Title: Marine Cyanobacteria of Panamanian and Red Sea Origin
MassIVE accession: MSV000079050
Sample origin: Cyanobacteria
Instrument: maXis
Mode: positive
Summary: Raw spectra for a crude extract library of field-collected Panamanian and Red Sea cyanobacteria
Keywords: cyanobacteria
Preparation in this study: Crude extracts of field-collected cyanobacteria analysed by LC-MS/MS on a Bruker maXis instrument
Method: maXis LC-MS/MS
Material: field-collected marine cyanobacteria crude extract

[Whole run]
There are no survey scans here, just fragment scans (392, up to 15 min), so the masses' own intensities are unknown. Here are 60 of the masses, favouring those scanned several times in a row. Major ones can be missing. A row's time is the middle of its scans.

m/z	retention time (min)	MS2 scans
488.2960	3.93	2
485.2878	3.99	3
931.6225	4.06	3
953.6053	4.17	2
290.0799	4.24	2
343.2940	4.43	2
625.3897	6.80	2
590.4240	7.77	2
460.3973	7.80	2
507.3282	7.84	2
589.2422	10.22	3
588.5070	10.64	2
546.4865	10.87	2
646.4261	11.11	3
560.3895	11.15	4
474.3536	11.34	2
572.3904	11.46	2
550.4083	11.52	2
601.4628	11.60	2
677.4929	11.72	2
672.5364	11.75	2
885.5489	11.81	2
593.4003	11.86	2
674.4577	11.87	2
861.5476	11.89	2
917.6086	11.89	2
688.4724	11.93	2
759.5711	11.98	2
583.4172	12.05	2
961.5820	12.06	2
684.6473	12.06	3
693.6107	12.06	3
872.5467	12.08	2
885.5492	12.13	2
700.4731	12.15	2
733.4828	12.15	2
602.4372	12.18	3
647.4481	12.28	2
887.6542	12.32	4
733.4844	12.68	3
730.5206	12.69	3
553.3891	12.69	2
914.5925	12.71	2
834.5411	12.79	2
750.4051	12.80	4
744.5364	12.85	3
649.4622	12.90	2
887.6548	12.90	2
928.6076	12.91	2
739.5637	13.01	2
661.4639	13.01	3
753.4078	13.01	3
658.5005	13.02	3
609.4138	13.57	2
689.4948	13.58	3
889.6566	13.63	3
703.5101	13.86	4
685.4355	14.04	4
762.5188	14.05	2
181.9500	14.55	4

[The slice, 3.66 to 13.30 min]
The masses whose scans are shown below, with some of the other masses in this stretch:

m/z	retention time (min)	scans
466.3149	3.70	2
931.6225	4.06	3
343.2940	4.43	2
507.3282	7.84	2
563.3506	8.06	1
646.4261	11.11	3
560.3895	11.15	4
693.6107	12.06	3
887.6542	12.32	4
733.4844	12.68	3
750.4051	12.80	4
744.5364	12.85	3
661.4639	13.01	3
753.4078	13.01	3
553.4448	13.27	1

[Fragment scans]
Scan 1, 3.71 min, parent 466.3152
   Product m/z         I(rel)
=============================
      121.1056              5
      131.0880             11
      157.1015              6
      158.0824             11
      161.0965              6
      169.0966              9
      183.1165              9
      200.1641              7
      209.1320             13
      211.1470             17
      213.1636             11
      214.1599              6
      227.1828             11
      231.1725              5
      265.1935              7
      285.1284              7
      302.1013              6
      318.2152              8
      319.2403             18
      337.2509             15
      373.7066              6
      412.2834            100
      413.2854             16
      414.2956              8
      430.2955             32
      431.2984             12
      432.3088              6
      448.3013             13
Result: [M+H]+ of C26H43NO6: glycocholic acid, CC(CCC(=O)NCC(=O)O)C1CCC2C3C(O)CC4CC(O)CCC4(C)C3CC(O)C12C, or an isomer much like it.
Peak assignments:
157.1015 C12H13+
158.0824 C7H12NO3+
161.0965 C11H13O+
183.1165 C14H15+
200.1641 C11H22NO2+
209.1320 C16H17+
211.1470 C16H19+
213.1636 C16H21+
214.1599 C15H20N+
231.1725 C16H23O+
319.2403 C24H31+
337.2509 C24H33O+
412.2834 C26H38NO3+ (3 H2O lost)
430.2955 C26H40NO4+ (2 H2O lost)
448.3013 C26H42NO5+ (H2O lost)
Ranked candidates for C26H43NO6 [M+H]+:
0.48 glycocholic acid, CC(CCC(=O)NCC(=O)O)C1CCC2C3C(O)CC4CC(O)CCC4(C)C3CC(O)C12C
0.11 CC(CCC(=O)NCC(=O)O)C1CCC2C3(O)CCC4CC(O)CCC4(C)C3CC(O)C12C
0.41 none of these

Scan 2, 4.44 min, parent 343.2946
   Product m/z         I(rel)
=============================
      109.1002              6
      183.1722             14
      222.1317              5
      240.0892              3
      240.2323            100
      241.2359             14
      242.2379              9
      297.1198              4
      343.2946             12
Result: Composition C19H39N2O3+; not identified further.
Peak assignments:
109.1002 C8H13+
240.2323 C15H30NO+
343.2946 precursor

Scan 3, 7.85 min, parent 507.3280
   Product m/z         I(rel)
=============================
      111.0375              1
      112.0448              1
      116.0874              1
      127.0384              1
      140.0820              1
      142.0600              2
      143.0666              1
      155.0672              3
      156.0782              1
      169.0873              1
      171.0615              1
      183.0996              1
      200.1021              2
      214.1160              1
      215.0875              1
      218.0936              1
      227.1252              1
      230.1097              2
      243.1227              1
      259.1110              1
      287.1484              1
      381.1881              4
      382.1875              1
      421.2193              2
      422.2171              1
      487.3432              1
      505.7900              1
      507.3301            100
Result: Composition C29H47O7+; not identified further.
Peak assignments:
127.0384 C6H7O3+
169.0873 C9H13O3+
183.0996 C10H15O3+
215.0875 C17H11+
227.1252 C12H19O4+
243.1227 C12H19O5+
259.1110 C19H15O+
287.1484 C14H23O6+
381.1881 C20H29O7+
421.2193 C23H33O7+ (C6H14 lost)
507.3301 precursor
Ranked candidates for C29H46O7 [M+H]+:
0.34 CCCCCCCC(=O)OC1CCC2(C)OC2C(O)C2=C(C)C(=O)OC2(OC)CC(C)=CCCC1C
0.66 none of these

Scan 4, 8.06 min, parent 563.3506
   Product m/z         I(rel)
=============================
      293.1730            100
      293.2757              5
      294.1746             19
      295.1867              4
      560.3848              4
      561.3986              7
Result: Composition C30H52NaO8+; not identified further.

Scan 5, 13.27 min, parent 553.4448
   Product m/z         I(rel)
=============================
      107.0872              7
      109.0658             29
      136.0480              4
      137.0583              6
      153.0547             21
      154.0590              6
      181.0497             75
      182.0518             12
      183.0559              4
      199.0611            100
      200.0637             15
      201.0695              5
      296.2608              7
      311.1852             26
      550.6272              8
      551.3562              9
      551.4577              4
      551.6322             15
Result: C33H61O6+; most likely C33H60O6 as [M+H]+. No structure assigned.
Peak assignments:
107.0872 C8H11+
109.0658 C7H9O+
137.0583 C8H9O2+
153.0547 C8H9O3+
181.0497 C9H9O4+
199.0611 C9H11O5+
311.1852 C17H27O5+
Ranked candidates for C33H60O6 [M+H]+:
0.18 tris(2-ethylhexyl) cyclohexane-1,2,4-tricarboxylate, CCCCC(CC)COC(=O)C1CCC(C(=O)OCC(CC)CCCC)C(C(=O)OCC(CC)CCCC)C1
0.13 tris(2-ethylhexyl) cyclohexane-1,2,3-tricarboxylate, CCCCC(CC)COC(=O)C1CCCC(C(=O)OCC(CC)CCCC)C1C(=O)OCC(CC)CCCC
0.06 trioctyl cyclohexane-1,3,5-tricarboxylate, CCCCCCCCOC(=O)C1CC(C(=O)OCCCCCCCC)CC(C(=O)OCCCCCCCC)C1
0.04 tris(2-ethylhexyl) cyclohexane-1,3,5-tricarboxylate, CCCCC(CC)COC(=O)C1CC(C(=O)OCC(CC)CCCC)CC(C(=O)OCC(CC)CCCC)C1
0.03 tris(6-methylheptyl) cyclohexane-1,3,5-tricarboxylate, CC(C)CCCCCOC(=O)C1CC(C(=O)OCCCCCC(C)C)CC(C(=O)OCCCCCC(C)C)C1
0.56 none of these

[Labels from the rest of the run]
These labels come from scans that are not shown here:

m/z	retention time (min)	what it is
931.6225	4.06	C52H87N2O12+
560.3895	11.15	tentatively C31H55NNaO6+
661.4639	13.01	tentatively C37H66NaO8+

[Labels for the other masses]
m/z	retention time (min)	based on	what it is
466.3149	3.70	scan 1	glycocholic acid or an isomer, C26H43NO6 [M+H]+
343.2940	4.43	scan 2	C19H39N2O3+
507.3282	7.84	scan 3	C29H47O7+
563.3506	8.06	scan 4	C30H52NaO8+
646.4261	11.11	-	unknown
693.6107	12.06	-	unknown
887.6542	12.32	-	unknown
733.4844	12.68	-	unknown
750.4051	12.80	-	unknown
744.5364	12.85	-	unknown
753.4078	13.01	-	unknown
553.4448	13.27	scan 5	probably C33H60O6 [M+H]+